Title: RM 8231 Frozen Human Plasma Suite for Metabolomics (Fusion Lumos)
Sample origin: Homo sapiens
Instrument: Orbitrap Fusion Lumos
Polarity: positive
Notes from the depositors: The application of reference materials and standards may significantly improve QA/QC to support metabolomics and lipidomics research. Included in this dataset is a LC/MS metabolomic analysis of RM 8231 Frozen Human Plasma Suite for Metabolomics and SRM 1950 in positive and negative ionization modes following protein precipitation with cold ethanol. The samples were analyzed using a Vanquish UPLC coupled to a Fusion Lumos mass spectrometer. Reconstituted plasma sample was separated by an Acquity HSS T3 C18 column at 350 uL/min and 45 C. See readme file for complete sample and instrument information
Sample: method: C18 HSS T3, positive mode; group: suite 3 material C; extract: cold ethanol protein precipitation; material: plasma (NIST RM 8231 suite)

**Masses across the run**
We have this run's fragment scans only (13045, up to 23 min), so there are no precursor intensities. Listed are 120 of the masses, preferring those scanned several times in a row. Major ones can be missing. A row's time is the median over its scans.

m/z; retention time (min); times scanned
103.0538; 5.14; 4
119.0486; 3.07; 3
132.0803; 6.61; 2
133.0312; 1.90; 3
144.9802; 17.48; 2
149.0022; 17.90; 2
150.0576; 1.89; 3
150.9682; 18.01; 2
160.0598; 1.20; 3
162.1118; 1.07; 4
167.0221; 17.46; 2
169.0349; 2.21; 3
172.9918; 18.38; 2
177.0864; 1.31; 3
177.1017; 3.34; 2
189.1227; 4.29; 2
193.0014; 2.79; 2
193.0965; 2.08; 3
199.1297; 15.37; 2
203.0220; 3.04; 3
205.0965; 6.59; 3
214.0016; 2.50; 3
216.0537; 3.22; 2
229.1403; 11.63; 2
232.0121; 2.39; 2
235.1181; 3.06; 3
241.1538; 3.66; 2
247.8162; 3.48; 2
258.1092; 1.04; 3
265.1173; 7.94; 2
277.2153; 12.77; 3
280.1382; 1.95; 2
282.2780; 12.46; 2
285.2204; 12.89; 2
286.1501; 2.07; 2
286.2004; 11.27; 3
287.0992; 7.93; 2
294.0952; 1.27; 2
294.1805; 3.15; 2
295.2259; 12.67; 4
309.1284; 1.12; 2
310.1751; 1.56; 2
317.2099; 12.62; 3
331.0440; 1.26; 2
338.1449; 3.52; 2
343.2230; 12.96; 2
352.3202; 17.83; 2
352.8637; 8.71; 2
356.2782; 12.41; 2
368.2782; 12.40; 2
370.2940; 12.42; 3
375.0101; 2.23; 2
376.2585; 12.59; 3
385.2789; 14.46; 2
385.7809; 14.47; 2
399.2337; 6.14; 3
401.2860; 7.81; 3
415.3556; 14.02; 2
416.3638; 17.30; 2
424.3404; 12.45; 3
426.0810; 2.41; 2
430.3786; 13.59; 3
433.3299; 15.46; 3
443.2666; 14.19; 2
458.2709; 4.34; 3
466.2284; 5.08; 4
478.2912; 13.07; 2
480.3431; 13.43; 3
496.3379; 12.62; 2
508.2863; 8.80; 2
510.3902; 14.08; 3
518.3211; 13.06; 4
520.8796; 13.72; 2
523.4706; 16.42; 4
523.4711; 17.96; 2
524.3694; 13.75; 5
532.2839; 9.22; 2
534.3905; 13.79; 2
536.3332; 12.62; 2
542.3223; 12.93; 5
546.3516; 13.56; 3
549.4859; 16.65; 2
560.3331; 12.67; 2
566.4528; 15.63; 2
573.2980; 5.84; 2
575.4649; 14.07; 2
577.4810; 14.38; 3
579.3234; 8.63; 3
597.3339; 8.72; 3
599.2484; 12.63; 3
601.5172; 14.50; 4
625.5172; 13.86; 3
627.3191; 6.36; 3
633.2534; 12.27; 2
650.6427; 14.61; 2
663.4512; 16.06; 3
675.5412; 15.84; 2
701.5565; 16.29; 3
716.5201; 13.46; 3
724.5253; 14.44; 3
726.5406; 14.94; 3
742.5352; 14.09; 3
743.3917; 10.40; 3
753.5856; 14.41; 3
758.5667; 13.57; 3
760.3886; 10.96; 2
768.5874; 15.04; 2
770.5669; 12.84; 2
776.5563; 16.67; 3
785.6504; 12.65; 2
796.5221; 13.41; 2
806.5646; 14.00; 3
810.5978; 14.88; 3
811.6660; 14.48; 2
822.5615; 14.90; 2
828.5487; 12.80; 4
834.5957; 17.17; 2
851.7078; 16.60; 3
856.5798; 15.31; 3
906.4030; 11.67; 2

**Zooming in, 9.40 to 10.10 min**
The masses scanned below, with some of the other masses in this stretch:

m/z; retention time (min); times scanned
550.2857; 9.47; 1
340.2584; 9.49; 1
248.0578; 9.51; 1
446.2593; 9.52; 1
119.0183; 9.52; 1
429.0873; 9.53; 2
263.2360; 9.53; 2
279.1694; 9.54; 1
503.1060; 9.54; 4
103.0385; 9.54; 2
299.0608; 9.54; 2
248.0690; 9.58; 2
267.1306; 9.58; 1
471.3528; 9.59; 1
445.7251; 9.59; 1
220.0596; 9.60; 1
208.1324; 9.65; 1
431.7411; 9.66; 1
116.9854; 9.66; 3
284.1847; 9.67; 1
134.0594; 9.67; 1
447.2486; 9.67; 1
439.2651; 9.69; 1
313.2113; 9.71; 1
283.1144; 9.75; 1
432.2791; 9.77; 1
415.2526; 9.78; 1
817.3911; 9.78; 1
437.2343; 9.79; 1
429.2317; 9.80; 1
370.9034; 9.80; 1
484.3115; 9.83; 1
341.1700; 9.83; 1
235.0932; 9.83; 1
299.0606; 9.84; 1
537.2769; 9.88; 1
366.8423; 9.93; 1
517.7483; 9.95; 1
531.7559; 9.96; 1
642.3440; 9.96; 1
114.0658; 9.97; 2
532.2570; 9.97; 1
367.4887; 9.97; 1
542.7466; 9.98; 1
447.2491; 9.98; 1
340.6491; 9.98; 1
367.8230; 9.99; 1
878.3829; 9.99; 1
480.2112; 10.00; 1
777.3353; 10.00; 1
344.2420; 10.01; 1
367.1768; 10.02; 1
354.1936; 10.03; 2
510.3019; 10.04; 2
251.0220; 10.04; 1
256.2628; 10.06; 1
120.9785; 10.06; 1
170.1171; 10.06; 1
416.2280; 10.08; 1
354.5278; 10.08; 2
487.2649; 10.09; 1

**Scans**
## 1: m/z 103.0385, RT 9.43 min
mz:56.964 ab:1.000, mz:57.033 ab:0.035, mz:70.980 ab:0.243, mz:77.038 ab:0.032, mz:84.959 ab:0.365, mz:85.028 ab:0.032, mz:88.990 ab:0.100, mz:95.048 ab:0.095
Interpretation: Tentative composition C4H7O3+. This spectrum alone may not be enough to confirm it. Much of the strong signal is not assigned to this ion.

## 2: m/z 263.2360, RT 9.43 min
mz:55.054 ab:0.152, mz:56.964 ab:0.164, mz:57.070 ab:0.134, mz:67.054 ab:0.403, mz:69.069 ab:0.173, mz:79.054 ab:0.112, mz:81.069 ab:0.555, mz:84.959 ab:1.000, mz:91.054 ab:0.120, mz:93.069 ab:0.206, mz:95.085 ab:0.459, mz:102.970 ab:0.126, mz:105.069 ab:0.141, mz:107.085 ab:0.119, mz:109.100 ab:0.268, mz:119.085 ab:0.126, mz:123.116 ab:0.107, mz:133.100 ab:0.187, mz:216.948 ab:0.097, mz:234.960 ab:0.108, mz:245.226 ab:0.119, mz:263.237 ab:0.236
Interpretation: Composition C18H31O+; not identified further. Estimated probability 1.00.
Assigned peaks: 263.237: C18H31O+ precursor | 245.226: C18H29+ loss of H2O | 133.100: C10H13+ | 123.116: C9H15+ | 119.085: C9H11+ | 109.100: C8H13+ | 107.085: C8H11+ | 105.069: C8H9+ | 95.085: C7H11+ | 93.069: C7H9+ | 91.054: C7H7+ | 81.069: C6H9+ | 79.054: C6H7+ | 69.069: C5H9+ | 67.054: C5H7+ | 57.070: C4H9+ | 55.054: C4H7+

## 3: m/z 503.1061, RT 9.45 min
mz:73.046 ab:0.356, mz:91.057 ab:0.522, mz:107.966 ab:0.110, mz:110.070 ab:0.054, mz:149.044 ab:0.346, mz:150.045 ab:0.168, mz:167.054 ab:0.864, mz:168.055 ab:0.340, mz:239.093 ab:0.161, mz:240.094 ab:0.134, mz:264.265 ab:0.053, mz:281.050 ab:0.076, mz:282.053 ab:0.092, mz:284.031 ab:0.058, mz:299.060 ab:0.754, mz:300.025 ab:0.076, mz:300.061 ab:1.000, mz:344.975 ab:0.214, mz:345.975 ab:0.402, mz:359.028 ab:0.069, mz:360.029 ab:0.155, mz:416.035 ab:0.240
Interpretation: Likely siloxane background ion. Estimated probability 0.95.

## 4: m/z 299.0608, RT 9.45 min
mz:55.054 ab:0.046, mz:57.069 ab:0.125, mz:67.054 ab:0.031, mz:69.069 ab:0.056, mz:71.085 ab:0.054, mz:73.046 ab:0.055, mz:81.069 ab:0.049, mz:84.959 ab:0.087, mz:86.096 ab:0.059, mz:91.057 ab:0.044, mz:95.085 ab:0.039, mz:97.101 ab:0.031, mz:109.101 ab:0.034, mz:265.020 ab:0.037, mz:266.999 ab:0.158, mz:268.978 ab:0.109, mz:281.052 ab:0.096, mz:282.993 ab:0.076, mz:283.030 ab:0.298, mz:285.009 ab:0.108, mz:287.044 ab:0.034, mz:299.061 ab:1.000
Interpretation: By mass alone: 95.085 C7H11+, 86.096 C5H12N+, 81.069 C6H9+, 71.085 C5H11+, 69.069 C5H9+, 67.054 C5H7+, 57.069 C4H9+, 55.054 C4H7+.

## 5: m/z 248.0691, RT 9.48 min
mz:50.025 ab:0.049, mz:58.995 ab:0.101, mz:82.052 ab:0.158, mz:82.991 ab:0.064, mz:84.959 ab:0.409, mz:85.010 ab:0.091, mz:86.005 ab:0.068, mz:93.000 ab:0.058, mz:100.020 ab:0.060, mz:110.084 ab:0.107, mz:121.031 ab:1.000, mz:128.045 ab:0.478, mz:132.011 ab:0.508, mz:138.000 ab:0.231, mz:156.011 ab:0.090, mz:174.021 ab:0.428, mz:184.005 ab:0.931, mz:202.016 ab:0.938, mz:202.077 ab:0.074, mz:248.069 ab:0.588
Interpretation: [M+H]+ of C8H13N3O4S, probably tinidazole, CCS(=O)(=O)CCn1c([N+](=O)[O-])cnc1C. Estimated probability 0.86. Class: Azoles.
Candidates for C8H13N3O4S [M+H]+, with the chance of each: tinidazole, CCS(=O)(=O)CCn1c([N+](=O)[O-])cnc1C: 86% | other: 14%
Assigned peaks: 248.069: C8H14N3O4S+ precursor | 202.016: C7H8NO4S+ loss of CH6N2 | 184.005: C7H6NO3S+ | 174.021: C6H8NO3S+ loss of C2H6N2O | 156.011: C6H6NO2S+ loss of C2H8N2O2 | 138.000: C6H4NOS+ | 132.011: C4H6NO2S+ | 128.045: C4H6N3O2+ (*n1c([N+](=O)[O-])cnc1C) | 121.031: C4H9O2S+ (*CCS(=O)(=O)CC) | 100.020: C4H6NS+ | 93.000: C2H5O2S+ | 86.005: C3H4NS+ | 85.010: C4H5S+ | 58.995: C2H3S+

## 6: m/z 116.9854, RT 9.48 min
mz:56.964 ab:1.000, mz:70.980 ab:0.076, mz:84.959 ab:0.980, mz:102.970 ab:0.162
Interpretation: Likely inorganic or metal-containing ion. Estimated probability 0.80.

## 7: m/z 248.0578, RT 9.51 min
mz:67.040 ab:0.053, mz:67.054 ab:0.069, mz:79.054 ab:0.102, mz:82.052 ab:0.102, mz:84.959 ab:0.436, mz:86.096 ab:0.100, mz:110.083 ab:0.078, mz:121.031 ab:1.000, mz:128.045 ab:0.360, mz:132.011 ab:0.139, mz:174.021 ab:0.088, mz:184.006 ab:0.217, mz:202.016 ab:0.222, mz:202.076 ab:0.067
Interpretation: Ion C9H14NO5S+, likely [M+H]+ of C9H13NO5S; structure open. A better scan would help confirm this. Estimated probability 0.81.
Assigned peaks: 202.016: C7H8NO4S+ loss of C2H6O | 184.006: C7H6NO3S+ | 174.021: C6H8NO3S+ loss of C3H6O2 | 132.011: C4H6NO2S+ | 121.031: C4H9O2S+ | 86.096: C5H12N+ | 79.054: C6H7+ | 67.054: C5H7+

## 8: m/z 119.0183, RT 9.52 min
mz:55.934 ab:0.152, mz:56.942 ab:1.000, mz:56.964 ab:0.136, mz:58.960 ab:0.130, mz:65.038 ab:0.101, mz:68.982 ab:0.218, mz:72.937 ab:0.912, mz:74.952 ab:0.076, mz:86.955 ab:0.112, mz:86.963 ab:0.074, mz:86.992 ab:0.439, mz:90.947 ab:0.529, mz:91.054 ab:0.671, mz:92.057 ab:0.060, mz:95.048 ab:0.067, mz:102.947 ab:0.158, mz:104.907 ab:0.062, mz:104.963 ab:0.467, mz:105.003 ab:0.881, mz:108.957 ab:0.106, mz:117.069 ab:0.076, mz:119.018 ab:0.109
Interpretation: Likely inorganic or metal-containing ion. Estimated probability 0.80.

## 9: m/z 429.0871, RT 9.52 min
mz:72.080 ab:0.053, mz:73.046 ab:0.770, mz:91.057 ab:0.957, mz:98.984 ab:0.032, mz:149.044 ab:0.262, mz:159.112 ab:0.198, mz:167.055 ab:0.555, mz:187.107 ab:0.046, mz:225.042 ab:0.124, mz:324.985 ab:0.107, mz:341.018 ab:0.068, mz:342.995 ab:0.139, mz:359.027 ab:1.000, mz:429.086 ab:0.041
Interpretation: Likely siloxane background ion. Estimated probability 0.95.

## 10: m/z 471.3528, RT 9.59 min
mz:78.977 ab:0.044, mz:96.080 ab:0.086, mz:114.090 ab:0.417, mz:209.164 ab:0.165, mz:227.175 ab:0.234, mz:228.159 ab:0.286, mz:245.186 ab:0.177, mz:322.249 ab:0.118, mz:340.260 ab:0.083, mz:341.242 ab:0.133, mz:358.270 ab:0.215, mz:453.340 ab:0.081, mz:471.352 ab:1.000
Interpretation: [M+H]+ of C24H46N4O5, probably NCCCCCC(=O)NCCCCCC(=O)NCCCCCC(=O)NCCCCCC(=O)O. Estimated probability 0.77. Class: Fatty Acyls.
Candidates for C24H46N4O5 [M+H]+, with the chance of each: NCCCCCC(=O)NCCCCCC(=O)NCCCCCC(=O)NCCCCCC(=O)O: 77% | other: 23%
Assigned peaks: 471.352: C24H47N4O5+ precursor | 453.340: C24H45N4O4+ loss of H2O | 341.242: C18H33N2O4+ (*CCCCCC(=O)NCCCCCC(=O)NCCCCCC(=O)O) | 340.260: C21H32N4+• | 322.249: C20H34O3+• | 228.159: C12H22NO3+ (*CCCCCC(=O)NCCCCCC(=O)O) | 227.175: C12H23N2O2+ (*C(=O)CCCCCNC(=O)CCCCCN) | 209.164: C12H21N2O+ | 114.090: C6H12NO+ (*C(=O)CCCCCN) | 96.080: C6H10N+

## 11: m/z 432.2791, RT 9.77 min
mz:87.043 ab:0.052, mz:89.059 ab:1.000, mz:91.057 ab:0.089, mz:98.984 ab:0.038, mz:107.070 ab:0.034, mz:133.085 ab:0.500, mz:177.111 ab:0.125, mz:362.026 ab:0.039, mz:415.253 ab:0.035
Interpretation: [M+NH4]+ of C18H38O10, probably Nonaethylene glycol, OCCOCCOCCOCCOCCOCCOCCOCCOCCO. Estimated probability 0.86. Class: Organooxygen compounds.
Candidates for C18H38O10 [M+NH4]+, with the chance of each: Nonaethylene glycol, OCCOCCOCCOCCOCCOCCOCCOCCOCCO: 86% | other: 14%
Assigned peaks: 177.111: C8H17O4+ (*CCOCCOCCOCCO) | 133.085: C6H13O3+ (*CCOCCOCCO) | 89.059: C4H9O2+ (*CCOCCO) | 87.043: C4H7O2+

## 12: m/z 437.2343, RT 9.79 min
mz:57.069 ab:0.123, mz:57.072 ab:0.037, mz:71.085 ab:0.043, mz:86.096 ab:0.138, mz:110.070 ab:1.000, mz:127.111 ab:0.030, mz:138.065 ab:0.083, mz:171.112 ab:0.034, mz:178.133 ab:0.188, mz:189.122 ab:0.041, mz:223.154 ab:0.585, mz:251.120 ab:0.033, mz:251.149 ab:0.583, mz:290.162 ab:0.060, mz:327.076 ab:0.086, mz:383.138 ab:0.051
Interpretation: Appears at about the same time as scan 11, and together they fit one molecule, C18H38O10, as [M+NH4]+ there and [M+Na]+ here. Without that clue: By mass alone: 138.065 C6H8N3O+, 110.070 C5H8N3+, 86.096 C5H12N+, 57.069 C4H9+.

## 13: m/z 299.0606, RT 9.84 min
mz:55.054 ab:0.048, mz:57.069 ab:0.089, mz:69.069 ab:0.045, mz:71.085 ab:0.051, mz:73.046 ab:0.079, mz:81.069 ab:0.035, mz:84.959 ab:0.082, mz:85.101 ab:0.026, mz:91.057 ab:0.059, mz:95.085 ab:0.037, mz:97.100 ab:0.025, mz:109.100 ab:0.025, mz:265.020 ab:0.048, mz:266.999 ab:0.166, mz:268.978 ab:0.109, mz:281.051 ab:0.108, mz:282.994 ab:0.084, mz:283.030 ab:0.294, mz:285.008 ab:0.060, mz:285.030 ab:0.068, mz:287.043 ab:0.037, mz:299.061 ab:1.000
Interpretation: By mass alone: 97.100 C7H13+, 95.085 C7H11+, 85.101 C6H13+, 81.069 C6H9+, 71.085 C5H11+, 69.069 C5H9+, 57.069 C4H9+, 55.054 C4H7+.

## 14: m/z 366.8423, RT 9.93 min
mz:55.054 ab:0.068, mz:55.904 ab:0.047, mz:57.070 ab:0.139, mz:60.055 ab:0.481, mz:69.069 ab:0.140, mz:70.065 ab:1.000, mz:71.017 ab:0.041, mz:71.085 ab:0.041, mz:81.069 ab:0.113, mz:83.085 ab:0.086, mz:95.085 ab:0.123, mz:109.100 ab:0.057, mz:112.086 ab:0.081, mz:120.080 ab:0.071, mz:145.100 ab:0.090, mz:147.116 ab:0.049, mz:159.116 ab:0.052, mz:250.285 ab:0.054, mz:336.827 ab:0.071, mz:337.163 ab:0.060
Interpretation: By mass alone: 159.116 C12H15+, 145.100 C11H13+, 120.080 C8H10N+, 112.086 C5H10N3+, 109.100 C8H13+, 95.085 C7H11+, 83.085 C6H11+, 81.069 C6H9+, 70.065 C4H8N+, 69.069 C5H9+, 57.070 C4H9+, 55.054 C4H7+.

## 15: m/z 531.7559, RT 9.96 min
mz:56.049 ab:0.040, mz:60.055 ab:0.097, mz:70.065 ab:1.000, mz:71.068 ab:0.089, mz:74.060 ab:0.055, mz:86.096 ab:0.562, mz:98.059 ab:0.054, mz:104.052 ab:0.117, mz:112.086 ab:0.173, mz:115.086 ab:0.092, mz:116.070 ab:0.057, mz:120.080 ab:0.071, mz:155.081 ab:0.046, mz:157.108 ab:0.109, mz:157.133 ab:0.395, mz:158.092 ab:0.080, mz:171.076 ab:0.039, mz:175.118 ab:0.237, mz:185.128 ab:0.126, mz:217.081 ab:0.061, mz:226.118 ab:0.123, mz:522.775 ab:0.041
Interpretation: By mass alone: 158.092 C6H12N3O2+, 157.133 C8H17N2O+, 120.080 C8H10N+, 116.070 C5H10NO2+, 115.086 C5H11N2O+, 112.086 C5H10N3+, 98.059 C5H8NO+, 86.096 C5H12N+, 74.060 C3H8NO+, 70.065 C4H8N+.

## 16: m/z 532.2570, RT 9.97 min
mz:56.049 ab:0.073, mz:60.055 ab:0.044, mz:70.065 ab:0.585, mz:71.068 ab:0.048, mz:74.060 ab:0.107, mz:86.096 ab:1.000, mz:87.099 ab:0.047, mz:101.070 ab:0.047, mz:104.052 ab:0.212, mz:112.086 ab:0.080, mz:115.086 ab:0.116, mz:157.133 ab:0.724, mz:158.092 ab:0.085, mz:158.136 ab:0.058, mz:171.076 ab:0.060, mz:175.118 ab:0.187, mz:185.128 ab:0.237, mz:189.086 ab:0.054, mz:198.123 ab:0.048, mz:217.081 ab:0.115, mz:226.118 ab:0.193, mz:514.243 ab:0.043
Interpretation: By mass alone: 158.092 C6H12N3O2+, 157.133 C8H17N2O+, 115.086 C5H11N2O+, 112.086 C5H10N3+, 86.096 C5H12N+, 74.060 C3H8NO+, 70.065 C4H8N+, 56.049 C3H6N+. Tentative formulas, best first: C20H39N5NaO10+ 0.12; C26H38N5O5S+ 0.11.

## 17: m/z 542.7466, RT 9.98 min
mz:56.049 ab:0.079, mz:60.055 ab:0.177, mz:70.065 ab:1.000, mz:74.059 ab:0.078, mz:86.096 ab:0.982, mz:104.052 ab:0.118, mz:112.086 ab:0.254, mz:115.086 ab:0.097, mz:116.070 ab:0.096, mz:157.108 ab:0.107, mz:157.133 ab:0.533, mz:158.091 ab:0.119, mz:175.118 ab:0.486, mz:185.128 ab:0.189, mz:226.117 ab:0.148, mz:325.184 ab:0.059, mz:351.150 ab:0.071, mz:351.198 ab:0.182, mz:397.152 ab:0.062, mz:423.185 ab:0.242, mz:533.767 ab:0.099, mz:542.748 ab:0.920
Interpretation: By mass alone: 158.091 C6H12N3O2+, 157.133 C8H17N2O+, 116.070 C5H10NO2+, 115.086 C5H11N2O+, 112.086 C5H10N3+, 86.096 C5H12N+, 74.059 C3H8NO+, 70.065 C4H8N+, 56.049 C3H6N+.

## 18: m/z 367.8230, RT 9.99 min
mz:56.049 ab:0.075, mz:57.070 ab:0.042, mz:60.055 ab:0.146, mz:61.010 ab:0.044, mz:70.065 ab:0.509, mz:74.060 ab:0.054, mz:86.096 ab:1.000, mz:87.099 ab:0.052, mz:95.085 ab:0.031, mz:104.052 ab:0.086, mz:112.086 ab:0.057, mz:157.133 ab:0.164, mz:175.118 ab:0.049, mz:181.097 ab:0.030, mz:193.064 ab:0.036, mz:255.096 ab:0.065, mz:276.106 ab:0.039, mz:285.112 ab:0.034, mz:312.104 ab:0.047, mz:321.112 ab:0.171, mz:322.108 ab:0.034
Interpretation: By mass alone: 157.133 C8H17N2O+, 112.086 C5H10N3+, 86.096 C5H12N+, 74.060 C3H8NO+, 70.065 C4H8N+, 56.049 C3H6N+.

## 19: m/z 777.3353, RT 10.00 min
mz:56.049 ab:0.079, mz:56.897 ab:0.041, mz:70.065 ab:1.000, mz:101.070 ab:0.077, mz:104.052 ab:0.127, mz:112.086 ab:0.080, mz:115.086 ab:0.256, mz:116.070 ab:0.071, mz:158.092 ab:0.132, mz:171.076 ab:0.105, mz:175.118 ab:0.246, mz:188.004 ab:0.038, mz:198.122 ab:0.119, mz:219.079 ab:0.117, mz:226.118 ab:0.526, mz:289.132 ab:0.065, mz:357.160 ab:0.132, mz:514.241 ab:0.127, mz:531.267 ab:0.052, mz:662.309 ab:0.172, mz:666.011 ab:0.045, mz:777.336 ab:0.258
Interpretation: By mass alone: 171.076 C7H11N2O3+, 158.092 C6H12N3O2+, 116.070 C5H10NO2+, 115.086 C5H11N2O+, 112.086 C5H10N3+, 101.070 C4H9N2O+, 70.065 C4H8N+, 56.049 C3H6N+.

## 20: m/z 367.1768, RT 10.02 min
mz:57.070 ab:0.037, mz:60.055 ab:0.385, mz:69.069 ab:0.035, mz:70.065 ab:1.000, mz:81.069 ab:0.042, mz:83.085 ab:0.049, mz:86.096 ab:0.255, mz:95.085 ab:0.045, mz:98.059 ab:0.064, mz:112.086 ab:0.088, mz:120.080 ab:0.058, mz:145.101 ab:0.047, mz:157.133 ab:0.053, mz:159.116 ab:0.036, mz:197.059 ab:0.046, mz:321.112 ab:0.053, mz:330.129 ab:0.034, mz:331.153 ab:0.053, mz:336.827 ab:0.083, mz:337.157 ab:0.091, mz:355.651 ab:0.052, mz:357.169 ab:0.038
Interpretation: By mass alone: 157.133 C8H17N2O+, 120.080 C8H10N+, 112.086 C5H10N3+, 98.059 C5H8NO+, 86.096 C5H12N+, 70.065 C4H8N+.

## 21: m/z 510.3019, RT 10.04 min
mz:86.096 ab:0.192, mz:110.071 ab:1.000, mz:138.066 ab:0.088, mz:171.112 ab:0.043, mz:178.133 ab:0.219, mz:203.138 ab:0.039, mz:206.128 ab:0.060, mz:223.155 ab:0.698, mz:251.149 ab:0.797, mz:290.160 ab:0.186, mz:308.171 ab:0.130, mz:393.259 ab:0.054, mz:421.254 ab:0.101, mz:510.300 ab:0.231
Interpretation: [M+H]+ of C23H39N7O6; a weak lead is CC(C)CC(NC(=O)CNC(=O)C(CC(C)C)NC(=O)C(N)Cc1cnc[nH]1)C(=O)NC(C)C(=O)O or something close to it. Estimated probability 0.52. Class: Polypeptides.
Candidates for C23H39N7O6 [M+H]+, with the chance of each: CC(C)CC(NC(=O)CNC(=O)C(CC(C)C)NC(=O)C(N)Cc1cnc[nH]1)C(=O)NC(C)C(=O)O: 32% | CCC(C)C(NC(=O)C(N)Cc1cnc[nH]1)C(=O)NCC(=O)NC(CC(C)C)C(=O)NC(C)C(=O)O (in silico): 3% | other: 65%
Assigned peaks: 510.300: C23H40N7O6+ precursor | 421.254: C20H33N6O4+ loss of C3H7NO2 | 393.259: C19H33N6O3+ | 308.171: C16H24N2O4+• | 290.160: C14H20N5O2+ | 251.149: C12H19N4O2+ | 223.155: C11H19N4O+ | 206.128: C11H16N3O+ | 178.133: C10H16N3+ | 171.112: C8H15N2O2+ | 138.066: C6H8N3O+ | 110.071: C5H8N3+ | 86.096: C5H12N+

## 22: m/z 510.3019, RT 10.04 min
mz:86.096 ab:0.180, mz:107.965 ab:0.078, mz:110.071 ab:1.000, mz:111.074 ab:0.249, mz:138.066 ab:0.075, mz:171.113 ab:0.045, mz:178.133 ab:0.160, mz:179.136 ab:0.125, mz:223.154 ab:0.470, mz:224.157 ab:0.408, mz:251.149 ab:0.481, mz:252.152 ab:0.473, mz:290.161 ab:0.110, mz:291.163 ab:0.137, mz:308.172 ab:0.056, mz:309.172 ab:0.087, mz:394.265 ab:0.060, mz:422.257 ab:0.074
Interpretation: Ion C23H40N7O6+, likely [M+H]+ of C23H39N7O6; structure open. Estimated probability 0.80.
Candidates for C23H39N7O6 [M+H]+, with the chance of each: CC(C)CC(NC(=O)CNC(=O)C(CC(C)C)NC(=O)C(N)Cc1cnc[nH]1)C(=O)NC(C)C(=O)O: 10% | other: 90%
Assigned peaks: 394.265: C16H36N5O6+ | 290.161: C16H22N2O3+• | 251.149: C12H19N4O2+ | 223.154: C11H19N4O+ | 178.133: C10H16N3+ | 138.066: C6H8N3O+ | 110.071: C5H8N3+ | 86.096: C5H12N+

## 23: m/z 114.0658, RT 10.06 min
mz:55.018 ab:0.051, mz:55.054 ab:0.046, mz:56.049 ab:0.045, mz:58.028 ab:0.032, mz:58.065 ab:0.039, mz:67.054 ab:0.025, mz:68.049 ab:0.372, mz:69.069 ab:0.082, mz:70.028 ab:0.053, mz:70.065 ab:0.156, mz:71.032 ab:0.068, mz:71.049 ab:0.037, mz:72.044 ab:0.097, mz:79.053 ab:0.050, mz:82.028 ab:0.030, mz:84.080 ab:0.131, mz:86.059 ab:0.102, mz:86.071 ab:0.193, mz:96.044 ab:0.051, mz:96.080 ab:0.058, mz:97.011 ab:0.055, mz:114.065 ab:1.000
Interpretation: Ion C4H8N3O+, likely [M+H]+ of C4H7N3O; structure open.

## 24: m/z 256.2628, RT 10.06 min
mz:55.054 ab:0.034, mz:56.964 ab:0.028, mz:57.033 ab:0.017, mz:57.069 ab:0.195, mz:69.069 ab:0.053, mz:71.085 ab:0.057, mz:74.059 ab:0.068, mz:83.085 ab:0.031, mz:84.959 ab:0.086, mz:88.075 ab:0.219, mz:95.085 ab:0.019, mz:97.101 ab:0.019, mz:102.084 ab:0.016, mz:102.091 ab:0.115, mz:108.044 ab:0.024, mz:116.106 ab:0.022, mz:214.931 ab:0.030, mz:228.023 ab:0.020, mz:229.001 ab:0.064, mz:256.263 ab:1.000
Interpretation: [M+H]+ of C16H33NO; probably Palmitamide, CCCCCCCCCCCCCCCC(N)=O or a near isomer. Estimated probability 0.76. Class: Fatty Acyls.
Candidates for C16H33NO [M+H]+, with the chance of each: Palmitamide, CCCCCCCCCCCCCCCC(N)=O: 44% | other: 56%
Assigned peaks: 256.263: C16H34NO+ precursor | 116.106: C6H14NO+ | 102.091: C5H12NO+ | 97.101: C7H13+ | 95.085: C7H11+ | 88.075: C4H10NO+ | 83.085: C6H11+ | 74.059: C3H8NO+ | 71.085: C5H11+ | 69.069: C5H9+ | 57.069: C4H9+ | 57.033: C3H5O+ | 55.054: C4H7+

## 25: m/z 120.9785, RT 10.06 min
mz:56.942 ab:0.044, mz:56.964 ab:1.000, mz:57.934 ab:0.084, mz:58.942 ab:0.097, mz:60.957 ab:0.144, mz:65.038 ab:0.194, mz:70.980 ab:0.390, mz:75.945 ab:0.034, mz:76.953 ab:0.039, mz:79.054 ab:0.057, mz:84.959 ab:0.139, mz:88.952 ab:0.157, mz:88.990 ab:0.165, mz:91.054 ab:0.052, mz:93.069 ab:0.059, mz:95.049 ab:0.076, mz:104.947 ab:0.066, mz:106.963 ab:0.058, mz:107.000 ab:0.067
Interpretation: Likely inorganic or metal-containing ion. A better scan would help confirm this. Estimated probability 0.78.

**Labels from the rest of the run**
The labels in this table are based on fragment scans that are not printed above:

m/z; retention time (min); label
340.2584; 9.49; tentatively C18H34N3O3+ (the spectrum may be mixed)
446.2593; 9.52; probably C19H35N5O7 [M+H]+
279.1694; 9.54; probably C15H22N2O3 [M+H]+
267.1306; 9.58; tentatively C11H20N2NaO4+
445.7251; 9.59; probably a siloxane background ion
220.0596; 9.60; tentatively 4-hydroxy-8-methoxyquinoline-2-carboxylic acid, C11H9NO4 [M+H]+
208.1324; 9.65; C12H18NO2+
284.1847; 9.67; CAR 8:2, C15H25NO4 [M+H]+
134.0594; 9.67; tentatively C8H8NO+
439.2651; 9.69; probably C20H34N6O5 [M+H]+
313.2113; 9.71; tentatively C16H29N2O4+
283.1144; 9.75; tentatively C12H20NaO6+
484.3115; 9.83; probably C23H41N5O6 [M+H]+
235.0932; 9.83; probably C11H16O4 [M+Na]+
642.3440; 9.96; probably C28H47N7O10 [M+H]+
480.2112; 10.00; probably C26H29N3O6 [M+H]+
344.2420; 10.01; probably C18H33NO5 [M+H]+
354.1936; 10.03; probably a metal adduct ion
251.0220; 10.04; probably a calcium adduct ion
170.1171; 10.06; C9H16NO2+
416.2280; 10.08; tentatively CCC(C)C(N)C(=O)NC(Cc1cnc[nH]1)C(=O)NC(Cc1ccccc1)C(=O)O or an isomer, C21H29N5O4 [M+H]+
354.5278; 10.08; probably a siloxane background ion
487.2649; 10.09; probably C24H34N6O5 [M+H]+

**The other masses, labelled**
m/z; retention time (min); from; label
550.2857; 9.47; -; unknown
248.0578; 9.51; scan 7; probably C9H13NO5S [M+H]+
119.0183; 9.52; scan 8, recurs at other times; probably an inorganic or metal-containing ion (perhaps background, or a peak's tail)
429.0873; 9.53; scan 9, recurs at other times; probably a siloxane background ion (perhaps background, or a peak's tail)
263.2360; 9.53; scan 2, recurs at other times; C18H31O+ (perhaps background, or a peak's tail)
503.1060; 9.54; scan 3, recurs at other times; probably a siloxane background ion (perhaps background, or a peak's tail)
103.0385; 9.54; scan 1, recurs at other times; tentatively C4H7O3+ (the spectrum may be mixed) (perhaps background, or a peak's tail)
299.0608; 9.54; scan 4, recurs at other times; unknown (perhaps background, or a peak's tail)
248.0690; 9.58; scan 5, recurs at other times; likely tinidazole, C8H13N3O4S [M+H]+ (perhaps background, or a peak's tail)
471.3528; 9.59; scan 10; likely NCCCCCC(=O)NCCCCCC(=O)NCCCCCC(=O)NCCCCCC(=O)O, C24H46N4O5 [M+H]+, usually a lab contaminant
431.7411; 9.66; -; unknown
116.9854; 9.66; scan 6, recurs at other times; probably an inorganic or metal-containing ion (perhaps background, or a peak's tail)
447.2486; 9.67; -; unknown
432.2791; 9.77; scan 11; likely Nonaethylene glycol, C18H38O10 [M+NH4]+, usually a lab contaminant
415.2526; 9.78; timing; probably [M+H]+ of the molecule that gives 432.2791 (likely Nonaethylene glycol), usually a lab contaminant
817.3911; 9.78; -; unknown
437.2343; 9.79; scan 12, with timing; probably [M+Na]+ of the molecule that gives 432.2791 (likely Nonaethylene glycol), usually a lab contaminant
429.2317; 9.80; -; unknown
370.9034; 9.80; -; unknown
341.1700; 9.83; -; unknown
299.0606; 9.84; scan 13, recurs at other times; unknown (perhaps background, or a peak's tail)
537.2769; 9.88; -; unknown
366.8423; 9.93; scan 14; unknown
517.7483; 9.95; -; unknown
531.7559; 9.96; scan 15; unknown
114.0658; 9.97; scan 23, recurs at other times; probably C4H7N3O [M+H]+ (perhaps background, or a peak's tail)
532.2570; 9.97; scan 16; unknown
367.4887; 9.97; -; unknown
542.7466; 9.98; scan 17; unknown
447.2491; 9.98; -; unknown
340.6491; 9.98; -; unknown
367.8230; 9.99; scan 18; unknown
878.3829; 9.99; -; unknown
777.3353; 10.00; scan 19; unknown
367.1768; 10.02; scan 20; unknown
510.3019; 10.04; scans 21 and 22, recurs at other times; tentatively CC(C)CC(NC(=O)CNC(=O)C(CC(C)C)NC(=O)C(N)Cc1cnc[nH]1)C(=O)NC(C)C(=O)O or an isomer, C23H39N7O6 [M+H]+ (perhaps background, or a peak's tail)
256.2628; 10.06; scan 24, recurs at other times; likely Palmitamide or an isomer, C16H33NO [M+H]+, usually a lab contaminant (perhaps background, or a peak's tail)
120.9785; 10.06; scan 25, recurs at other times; probably an inorganic or metal-containing ion (perhaps background, or a peak's tail)

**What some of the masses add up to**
- At 9.77 min, 3 masses probably come from one molecule, likely Nonaethylene glycol (C18H38O10), usually a lab contaminant: 432.2791 [M+NH4]+, 415.2526 [M+H]+ and 437.2343 [M+Na]+.